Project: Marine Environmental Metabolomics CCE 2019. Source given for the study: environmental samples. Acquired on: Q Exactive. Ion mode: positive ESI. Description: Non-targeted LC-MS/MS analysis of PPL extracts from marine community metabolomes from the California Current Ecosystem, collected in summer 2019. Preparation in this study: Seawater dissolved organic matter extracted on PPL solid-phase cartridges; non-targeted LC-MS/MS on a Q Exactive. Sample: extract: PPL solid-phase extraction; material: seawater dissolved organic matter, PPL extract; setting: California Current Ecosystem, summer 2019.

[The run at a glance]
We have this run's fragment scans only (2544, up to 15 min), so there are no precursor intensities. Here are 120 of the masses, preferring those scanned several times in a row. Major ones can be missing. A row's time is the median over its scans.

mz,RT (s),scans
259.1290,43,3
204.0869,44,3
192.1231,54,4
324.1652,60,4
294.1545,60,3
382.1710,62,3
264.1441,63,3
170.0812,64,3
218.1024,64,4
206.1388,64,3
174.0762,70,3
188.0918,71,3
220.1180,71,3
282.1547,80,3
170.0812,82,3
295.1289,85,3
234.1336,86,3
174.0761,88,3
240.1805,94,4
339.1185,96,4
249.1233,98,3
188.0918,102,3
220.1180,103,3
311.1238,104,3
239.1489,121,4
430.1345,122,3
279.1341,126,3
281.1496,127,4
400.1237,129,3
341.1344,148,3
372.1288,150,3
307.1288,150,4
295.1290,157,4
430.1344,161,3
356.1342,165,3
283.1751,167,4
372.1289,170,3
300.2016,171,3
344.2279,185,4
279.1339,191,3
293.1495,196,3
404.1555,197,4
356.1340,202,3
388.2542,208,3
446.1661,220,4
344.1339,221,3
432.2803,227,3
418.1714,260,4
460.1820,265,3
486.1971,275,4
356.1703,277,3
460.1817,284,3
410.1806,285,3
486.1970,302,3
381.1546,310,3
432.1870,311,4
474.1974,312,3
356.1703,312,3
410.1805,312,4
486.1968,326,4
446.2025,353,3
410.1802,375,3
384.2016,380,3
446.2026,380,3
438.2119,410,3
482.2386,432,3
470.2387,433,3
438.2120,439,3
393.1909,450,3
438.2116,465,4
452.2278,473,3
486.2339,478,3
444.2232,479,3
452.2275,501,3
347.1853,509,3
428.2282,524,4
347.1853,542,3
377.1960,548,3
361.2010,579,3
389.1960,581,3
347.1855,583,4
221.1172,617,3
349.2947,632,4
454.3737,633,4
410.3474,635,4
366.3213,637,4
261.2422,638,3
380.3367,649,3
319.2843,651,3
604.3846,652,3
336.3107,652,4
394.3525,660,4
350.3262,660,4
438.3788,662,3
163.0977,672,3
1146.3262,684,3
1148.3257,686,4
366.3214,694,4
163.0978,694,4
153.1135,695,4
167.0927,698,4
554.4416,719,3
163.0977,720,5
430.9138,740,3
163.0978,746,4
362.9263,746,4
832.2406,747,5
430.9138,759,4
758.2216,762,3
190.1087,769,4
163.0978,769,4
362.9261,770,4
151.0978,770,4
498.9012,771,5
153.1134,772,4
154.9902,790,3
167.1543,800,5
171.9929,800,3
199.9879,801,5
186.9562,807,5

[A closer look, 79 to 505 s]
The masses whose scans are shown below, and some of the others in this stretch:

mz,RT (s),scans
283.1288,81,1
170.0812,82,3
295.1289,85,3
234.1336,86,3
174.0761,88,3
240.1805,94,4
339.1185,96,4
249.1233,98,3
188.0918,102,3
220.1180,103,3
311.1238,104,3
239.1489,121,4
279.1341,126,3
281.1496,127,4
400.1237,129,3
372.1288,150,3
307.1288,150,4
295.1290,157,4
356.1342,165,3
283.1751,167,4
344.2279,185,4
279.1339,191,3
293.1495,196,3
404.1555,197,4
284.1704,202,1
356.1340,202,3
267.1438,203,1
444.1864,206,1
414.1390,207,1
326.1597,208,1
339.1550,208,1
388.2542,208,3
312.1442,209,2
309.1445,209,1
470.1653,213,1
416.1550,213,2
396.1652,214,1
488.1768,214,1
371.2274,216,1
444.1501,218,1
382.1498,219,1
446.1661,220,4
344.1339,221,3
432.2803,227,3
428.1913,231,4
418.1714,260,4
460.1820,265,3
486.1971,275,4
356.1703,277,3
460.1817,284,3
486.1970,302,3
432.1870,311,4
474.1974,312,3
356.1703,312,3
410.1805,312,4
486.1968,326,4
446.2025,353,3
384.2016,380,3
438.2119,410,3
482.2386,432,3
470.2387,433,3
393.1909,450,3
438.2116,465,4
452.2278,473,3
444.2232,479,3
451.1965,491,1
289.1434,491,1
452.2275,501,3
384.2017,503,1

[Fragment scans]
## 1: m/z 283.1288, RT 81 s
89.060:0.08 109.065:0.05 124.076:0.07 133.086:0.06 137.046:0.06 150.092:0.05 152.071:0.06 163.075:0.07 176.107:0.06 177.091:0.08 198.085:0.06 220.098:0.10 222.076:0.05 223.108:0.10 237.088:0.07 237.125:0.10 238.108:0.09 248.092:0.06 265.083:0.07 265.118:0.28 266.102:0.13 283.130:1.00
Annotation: Ion formula C13H19N2O5+; adduct and structure open.
Assigned peaks: 283.130: precursor; 266.102: C13H16NO5+ (loss of NH3); 265.118: C13H17N2O4+ (loss of H2O); 238.108: C12H16NO4+ (loss of CH3NO); 237.125: C12H17N2O3+ (loss of CH2O2); 237.088: C11H13N2O4+ (loss of C2H6O); 223.108: C11H15N2O3+ (loss of C2H4O2); 222.076: C11H12NO4+ (loss of C2H7NO); 220.098: C12H14NO3+ (loss of CH5NO2); 177.091: C11H13O2+; 176.107: C11H14NO+; 163.075: C10H11O2+; 152.071: C8H10NO2+; 150.092: C9H12NO+; 137.046: C4H9O5+; 133.086: C6H13O3+; 124.076: C7H10NO+; 109.065: C7H9O+; 89.060: C4H9O2+

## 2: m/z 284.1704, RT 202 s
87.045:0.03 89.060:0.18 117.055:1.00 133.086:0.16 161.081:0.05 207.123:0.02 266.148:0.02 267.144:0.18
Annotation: [M+NH4]+ of C11H22O7; best candidate, uncertain: COC(=O)COCCOCCOCCOCCO.
Candidates for C11H22O7 [M+NH4]+, with the chance of each: COC(=O)COCCOCCOCCOCCO, p=69%; something else, p=31%
Assigned peaks: 267.144: C11H23O7+ (loss of NH3); 133.086: C6H13O3+; 117.055: C5H9O3+; 89.060: C4H9O2+

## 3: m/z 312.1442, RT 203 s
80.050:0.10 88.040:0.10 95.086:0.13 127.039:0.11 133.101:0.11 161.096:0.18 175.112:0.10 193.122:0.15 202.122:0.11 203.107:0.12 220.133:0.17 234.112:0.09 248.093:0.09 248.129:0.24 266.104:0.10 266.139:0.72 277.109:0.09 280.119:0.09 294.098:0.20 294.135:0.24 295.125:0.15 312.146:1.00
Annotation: Likely formula C15H21NO6 ([M+H]+, ion C15H22NO6+).
Candidates for C15H21NO6 [M+H]+, with the chance of each: Domoic acid, CC(=CC=CC(C)C(=O)O)C1CNC(C(=O)O)C1CC(=O)O, p=11%; something else, p=89%
Assigned peaks: 312.146: precursor; 294.135: C15H20NO5+ (loss of H2O); 280.119: C14H18NO5+ (loss of CH4O); 266.104: C13H16NO5+ (loss of C2H6O); 248.129: C14H18NO3+ (loss of CH2O2 + H2O); 248.093: C13H14NO4+; 203.107: C13H15O2+; 202.122: C13H16NO+; 193.122: C12H17O2+; 175.112: C12H15O+; 161.096: C11H13O+; 133.101: C10H13+; 127.039: C6H7O3+; 95.086: C7H11+; 88.040: C3H6NO2+; 80.050: C5H6N+

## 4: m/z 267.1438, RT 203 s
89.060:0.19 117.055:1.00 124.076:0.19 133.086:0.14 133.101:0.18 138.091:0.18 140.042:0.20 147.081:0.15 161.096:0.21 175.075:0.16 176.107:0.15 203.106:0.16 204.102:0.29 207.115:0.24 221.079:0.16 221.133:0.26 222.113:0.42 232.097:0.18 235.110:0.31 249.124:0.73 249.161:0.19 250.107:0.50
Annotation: Appears at about the same time as scan 2, and the two masses fit one molecule, C11H22O7, as [M+NH4]+ there and [M+H]+ here. Going by this scan only: Fragments with one fitting formula: 138.091 C8H12NO+, 124.076 C7H10NO+, 117.055 C5H9O3+, 89.060 C4H9O2+.

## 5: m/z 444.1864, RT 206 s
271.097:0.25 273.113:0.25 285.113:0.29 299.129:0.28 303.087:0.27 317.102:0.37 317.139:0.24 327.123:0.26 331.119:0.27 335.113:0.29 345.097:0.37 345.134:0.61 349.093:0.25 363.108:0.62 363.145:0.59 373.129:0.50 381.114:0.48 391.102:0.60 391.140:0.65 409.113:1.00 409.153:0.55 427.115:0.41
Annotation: Likely formula C20H26O10 ([M+NH4]+, ion C20H30NO10+).
Assigned peaks: 391.140: C20H23O8+ (loss of 2 H2O + NH3); 373.129: C20H21O7+; 363.145: C19H23O7+; 363.108: C18H19O8+; 349.093: C17H17O8+; 345.134: C19H21O6+; 335.113: C17H19O7+; 331.119: C18H19O6+; 327.123: C19H19O5+; 317.102: C17H17O6+; 299.129: C18H19O4+; 285.113: C17H17O4+

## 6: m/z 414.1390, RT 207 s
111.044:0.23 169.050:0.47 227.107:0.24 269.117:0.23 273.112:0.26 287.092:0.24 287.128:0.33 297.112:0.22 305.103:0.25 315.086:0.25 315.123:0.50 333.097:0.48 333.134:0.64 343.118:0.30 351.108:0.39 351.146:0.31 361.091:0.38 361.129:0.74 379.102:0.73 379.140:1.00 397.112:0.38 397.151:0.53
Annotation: Likely formula C18H20O10 ([M+NH4]+, ion C18H24NO10+).

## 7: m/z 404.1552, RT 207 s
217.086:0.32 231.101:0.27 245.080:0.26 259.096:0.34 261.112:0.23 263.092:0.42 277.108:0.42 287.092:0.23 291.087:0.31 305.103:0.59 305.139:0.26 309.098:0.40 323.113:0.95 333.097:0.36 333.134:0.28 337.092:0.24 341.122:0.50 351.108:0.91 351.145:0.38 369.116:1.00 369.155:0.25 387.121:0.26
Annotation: Likely formula C17H22O10 ([M+NH4]+, ion C17H26NO10+).

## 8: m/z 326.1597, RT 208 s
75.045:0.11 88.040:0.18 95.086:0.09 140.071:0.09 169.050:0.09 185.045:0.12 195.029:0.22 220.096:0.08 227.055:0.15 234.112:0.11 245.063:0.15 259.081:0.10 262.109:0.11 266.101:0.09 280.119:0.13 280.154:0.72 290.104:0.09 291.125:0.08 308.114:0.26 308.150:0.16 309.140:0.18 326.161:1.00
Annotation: Likely formula C16H23NO6 ([M+H]+, ion C16H24NO6+).

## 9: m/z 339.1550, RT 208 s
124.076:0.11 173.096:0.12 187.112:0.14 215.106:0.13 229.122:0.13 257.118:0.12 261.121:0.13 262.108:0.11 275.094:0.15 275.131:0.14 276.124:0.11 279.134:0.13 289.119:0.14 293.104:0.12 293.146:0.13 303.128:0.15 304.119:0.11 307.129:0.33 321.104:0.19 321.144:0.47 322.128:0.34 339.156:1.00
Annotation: Ion formula C16H23N2O6+; adduct and structure open.

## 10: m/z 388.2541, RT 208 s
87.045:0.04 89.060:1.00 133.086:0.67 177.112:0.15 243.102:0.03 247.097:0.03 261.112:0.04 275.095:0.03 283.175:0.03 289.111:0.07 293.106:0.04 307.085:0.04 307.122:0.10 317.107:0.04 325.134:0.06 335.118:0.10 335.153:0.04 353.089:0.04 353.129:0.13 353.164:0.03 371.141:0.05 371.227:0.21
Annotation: Likely Octaethylene glycol, OCCOCCOCCOCCOCCOCCOCCOCCO (C16H34O9, [M+NH4]+). Likely class: Organooxygen compounds.
Candidates for C16H34O9 [M+NH4]+, with the chance of each: Octaethylene glycol, OCCOCCOCCOCCOCCOCCOCCOCCO, p=87%; something else, p=13%
Assigned peaks: 177.112: C8H17O4+; 133.086: C6H13O3+; 89.060: C4H9O2+

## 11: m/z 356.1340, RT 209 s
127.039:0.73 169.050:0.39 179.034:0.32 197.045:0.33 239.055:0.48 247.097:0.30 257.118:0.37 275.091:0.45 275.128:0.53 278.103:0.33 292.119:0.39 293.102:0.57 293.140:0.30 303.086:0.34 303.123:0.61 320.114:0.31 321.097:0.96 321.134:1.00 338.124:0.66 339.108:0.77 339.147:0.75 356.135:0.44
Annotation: Ion formula C16H22NO8+; adduct and structure open.
Assigned peaks: 356.135: precursor; 339.108: C16H19O8+ (loss of NH3); 338.124: C16H20NO7+ (loss of H2O); 321.097: C16H17O7+ (loss of H2O + NH3); 320.114: C16H18NO6+ (loss of 2 H2O); 293.102: C15H17O6+ (loss of CH5NO2); 292.119: C15H18NO5+ (loss of CH2O2 + H2O); 278.103: C14H16NO5+ (loss of C2H6O3); 247.097: C14H15O4+; 197.045: C9H9O5+; 179.034: C9H7O4+; 169.050: C8H9O4+; 127.039: C6H7O3+

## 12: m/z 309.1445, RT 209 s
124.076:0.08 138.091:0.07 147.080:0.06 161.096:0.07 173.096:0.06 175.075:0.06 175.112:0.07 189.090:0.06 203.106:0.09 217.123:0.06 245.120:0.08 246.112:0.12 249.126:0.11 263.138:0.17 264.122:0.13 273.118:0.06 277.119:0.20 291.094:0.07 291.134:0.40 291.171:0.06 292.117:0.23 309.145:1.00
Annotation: Ion formula C15H21N2O5+; adduct and structure open. A better scan would help confirm this.

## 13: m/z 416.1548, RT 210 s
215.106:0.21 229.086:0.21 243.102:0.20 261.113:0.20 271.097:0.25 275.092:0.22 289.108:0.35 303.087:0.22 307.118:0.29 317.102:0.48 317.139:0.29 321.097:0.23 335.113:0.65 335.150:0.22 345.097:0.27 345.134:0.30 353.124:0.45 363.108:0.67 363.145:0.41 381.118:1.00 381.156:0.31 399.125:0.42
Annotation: Likely formula C18H22O10 ([M+NH4]+, ion C18H26NO10+).
Assigned peaks: 353.124: C17H21O8+ (loss of CH5NO2); 335.113: C17H19O7+; 321.097: C16H17O7+; 317.102: C17H17O6+; 307.118: C16H19O6+; 303.087: C16H15O6+; 289.108: C16H17O5+; 275.092: C15H15O5+; 271.097: C16H15O4+; 261.113: C15H17O4+; 243.102: C15H15O3+

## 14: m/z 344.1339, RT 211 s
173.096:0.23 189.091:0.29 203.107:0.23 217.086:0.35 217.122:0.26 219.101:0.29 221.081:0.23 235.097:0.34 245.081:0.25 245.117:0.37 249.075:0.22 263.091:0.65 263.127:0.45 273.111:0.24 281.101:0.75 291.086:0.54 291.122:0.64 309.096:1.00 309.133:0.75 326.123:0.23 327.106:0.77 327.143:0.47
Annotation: Ion formula C15H22NO8+; adduct and structure open. A better scan would help confirm this.

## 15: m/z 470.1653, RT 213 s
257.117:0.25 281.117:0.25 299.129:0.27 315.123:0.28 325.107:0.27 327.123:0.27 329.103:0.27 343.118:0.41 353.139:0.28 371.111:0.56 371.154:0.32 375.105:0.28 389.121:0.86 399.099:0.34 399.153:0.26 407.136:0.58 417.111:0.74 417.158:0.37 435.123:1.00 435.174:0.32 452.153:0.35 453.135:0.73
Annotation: Tentative composition C21H28NO11+.

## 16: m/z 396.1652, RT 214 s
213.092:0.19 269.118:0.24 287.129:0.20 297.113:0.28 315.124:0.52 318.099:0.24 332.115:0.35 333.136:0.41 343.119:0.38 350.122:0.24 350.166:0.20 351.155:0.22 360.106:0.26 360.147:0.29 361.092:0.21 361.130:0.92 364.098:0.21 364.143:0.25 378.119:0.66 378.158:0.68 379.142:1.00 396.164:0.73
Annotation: Neutral losses: H2O + NH3 to 361.130.

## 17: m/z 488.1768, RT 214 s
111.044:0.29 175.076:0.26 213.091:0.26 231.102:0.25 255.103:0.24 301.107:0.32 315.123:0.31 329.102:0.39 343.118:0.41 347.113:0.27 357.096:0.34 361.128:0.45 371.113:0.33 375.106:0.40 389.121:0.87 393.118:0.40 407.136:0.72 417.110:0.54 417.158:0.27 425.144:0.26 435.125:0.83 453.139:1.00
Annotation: Likely formula C21H26O12 ([M+NH4]+, ion C21H30NO12+).

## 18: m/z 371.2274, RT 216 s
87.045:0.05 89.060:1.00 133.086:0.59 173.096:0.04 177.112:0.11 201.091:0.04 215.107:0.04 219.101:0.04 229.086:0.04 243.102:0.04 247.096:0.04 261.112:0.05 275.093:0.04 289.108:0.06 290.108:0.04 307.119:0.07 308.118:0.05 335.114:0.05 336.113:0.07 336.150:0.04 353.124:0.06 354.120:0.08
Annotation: [M+H]+ of C16H34O9; best candidate, uncertain: Octaethylene glycol, OCCOCCOCCOCCOCCOCCOCCOCCO.
Candidates for C16H34O9 [M+H]+, with the chance of each: Octaethylene glycol, OCCOCCOCCOCCOCCOCCOCCOCCO, p=64%; something else, p=36%
Assigned peaks: 201.091: C13H13O2+; 177.112: C8H17O4+; 173.096: C12H13O+; 133.086: C6H13O3+; 89.060: C4H9O2+; 87.045: C4H7O2+

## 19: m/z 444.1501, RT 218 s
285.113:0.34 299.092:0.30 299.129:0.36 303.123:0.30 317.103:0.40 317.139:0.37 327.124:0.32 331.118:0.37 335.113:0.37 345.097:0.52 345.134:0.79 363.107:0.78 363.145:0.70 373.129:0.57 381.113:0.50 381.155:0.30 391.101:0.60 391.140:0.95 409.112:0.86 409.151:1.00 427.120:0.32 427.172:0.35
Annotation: Likely formula C19H22O11 ([M+NH4]+, ion C19H26NO11+).

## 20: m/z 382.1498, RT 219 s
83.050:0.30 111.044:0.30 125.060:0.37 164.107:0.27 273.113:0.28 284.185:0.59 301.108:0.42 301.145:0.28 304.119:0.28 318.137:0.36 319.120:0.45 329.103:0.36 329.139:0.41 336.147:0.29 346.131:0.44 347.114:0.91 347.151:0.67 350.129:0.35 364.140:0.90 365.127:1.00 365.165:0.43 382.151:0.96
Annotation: Tentative composition C18H24NO8+.

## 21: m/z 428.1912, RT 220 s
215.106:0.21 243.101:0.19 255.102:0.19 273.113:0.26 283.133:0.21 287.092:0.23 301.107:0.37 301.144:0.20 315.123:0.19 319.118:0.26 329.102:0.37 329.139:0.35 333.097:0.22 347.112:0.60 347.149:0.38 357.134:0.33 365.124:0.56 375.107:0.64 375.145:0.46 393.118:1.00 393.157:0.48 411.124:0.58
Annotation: Likely formula C20H26O9 ([M+NH4]+, ion C20H30NO9+).

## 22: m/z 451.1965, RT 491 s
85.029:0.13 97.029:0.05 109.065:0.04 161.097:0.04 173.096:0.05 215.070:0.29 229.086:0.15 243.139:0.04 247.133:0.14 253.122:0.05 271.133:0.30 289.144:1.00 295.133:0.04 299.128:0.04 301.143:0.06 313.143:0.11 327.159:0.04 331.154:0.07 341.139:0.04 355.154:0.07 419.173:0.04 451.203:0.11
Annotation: Ion formula C23H31O9+; adduct and structure open.
Assigned peaks: 451.203: precursor; 341.139: C20H21O5+; 327.159: C20H23O4+; 289.144: C17H21O4+; 247.133: C15H19O3+; 243.139: C16H19O2+; 229.086: C14H13O3+; 215.070: C13H11O3+; 173.096: C12H13O+; 161.097: C11H13O+; 109.065: C7H9O+; 97.029: C5H5O2+; 85.029: C4H5O2+

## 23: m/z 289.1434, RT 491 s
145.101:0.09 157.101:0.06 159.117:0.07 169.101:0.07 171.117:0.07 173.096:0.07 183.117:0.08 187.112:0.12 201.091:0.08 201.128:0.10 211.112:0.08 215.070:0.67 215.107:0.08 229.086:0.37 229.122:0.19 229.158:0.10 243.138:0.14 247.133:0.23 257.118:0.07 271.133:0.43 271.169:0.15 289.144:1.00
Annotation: Ion formula C17H21O4+; adduct and structure open.
Assigned peaks: 289.144: precursor; 271.133: C17H19O3+ (loss of H2O); 257.118: C16H17O3+ (loss of CH4O); 243.138: C16H19O2+ (loss of CH2O2); 229.086: C14H13O3+ (loss of C3H8O); 215.107: C14H15O2+ (loss of C3H6O2); 215.070: C13H11O3+ (loss of C4H10O); 211.112: C15H15O+ (loss of C2H6O3); 201.128: C14H17O+ (loss of C3H4O3); 187.112: C13H15O+; 183.117: C14H15+; 173.096: C12H13O+; 171.117: C13H15+; 169.101: C13H13+; 159.117: C12H15+; 157.101: C12H13+; 145.101: C11H13+

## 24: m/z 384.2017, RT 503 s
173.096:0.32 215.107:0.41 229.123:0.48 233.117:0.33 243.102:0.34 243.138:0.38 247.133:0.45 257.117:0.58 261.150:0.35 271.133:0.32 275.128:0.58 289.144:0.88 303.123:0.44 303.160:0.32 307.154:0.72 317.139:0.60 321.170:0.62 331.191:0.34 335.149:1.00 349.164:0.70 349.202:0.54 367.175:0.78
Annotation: Likely formula C19H26O7 ([M+NH4]+, ion C19H30NO7+).

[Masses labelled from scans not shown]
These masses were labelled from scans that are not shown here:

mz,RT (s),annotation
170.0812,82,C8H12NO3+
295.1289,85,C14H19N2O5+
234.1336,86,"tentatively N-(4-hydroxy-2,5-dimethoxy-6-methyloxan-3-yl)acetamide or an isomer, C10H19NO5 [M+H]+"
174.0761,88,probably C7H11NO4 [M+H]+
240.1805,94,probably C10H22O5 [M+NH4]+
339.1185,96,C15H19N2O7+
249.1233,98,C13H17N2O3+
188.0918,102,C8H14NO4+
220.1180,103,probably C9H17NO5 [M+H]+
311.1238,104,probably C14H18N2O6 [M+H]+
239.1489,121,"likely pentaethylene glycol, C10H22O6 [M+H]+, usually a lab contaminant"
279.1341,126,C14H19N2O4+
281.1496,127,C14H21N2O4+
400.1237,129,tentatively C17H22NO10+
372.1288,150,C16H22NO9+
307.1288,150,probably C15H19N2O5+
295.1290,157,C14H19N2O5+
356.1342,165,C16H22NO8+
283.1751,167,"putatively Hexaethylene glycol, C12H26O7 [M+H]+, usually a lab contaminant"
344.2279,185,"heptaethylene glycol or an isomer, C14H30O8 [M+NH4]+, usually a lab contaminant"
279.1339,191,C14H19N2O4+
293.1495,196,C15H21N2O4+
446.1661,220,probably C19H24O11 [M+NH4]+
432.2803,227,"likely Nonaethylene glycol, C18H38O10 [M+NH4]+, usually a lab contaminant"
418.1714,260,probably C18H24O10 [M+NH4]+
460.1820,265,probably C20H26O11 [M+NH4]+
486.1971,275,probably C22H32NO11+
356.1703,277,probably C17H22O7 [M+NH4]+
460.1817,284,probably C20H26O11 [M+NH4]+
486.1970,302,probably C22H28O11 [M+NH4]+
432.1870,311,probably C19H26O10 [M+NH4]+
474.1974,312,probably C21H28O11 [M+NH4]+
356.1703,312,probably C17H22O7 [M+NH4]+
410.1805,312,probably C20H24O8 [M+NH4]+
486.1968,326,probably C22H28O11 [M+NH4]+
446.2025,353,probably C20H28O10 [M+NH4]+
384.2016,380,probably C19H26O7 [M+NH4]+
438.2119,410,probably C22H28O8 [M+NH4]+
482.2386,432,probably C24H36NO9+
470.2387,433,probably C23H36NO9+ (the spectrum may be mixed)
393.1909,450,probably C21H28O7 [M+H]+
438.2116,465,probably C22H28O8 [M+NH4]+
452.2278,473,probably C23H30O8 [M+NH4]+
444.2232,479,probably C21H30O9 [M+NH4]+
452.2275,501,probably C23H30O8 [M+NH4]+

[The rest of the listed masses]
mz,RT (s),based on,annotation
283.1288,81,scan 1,C13H19N2O5+
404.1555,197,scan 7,probably C17H22O10 [M+NH4]+
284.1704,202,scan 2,"tentatively COC(=O)COCCOCCOCCOCCO, C11H22O7 [M+NH4]+, usually a lab contaminant"
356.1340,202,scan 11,C16H22NO8+
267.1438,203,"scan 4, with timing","probably [M+H]+ of the molecule that gives 284.1704 (tentatively COC(=O)COCCOCCOCCOCCO), usually a lab contaminant"
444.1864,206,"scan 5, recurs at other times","probably C20H26O10 [M+NH4]+ (perhaps background, or a peak's tail)"
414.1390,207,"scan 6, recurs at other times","probably C18H20O10 [M+NH4]+ (perhaps background, or a peak's tail)"
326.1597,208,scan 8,probably C16H23NO6 [M+H]+
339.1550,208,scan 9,probably C16H23N2O6+
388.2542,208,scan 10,"likely Octaethylene glycol, C16H34O9 [M+NH4]+, usually a lab contaminant"
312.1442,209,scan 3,probably C15H21NO6 [M+H]+
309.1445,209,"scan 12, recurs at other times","probably C15H21N2O5+ (perhaps background, or a peak's tail)"
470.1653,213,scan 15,tentatively C21H28NO11+
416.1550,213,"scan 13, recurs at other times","probably C18H22O10 [M+NH4]+ (perhaps background, or a peak's tail)"
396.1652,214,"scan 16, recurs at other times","unlabelled (perhaps background, or a peak's tail)"
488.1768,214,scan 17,probably C21H26O12 [M+NH4]+
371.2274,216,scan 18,"tentatively Octaethylene glycol, C16H34O9 [M+H]+, usually a lab contaminant"
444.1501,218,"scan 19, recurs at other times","probably C19H22O11 [M+NH4]+ (perhaps background, or a peak's tail)"
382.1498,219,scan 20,tentatively C18H24NO8+
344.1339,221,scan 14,probably C15H22NO8+
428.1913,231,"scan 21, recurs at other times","probably C20H26O9 [M+NH4]+ (perhaps background, or a peak's tail)"
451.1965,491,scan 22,C23H31O9+
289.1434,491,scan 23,C17H21O4+
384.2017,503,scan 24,probably C19H26O7 [M+NH4]+

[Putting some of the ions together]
- At 202 s, 2 masses probably come from one molecule, tentatively COC(=O)COCCOCCOCCOCCO (C11H22O7), usually a lab contaminant: 284.1704 [M+NH4]+ and 267.1438 [M+H]+.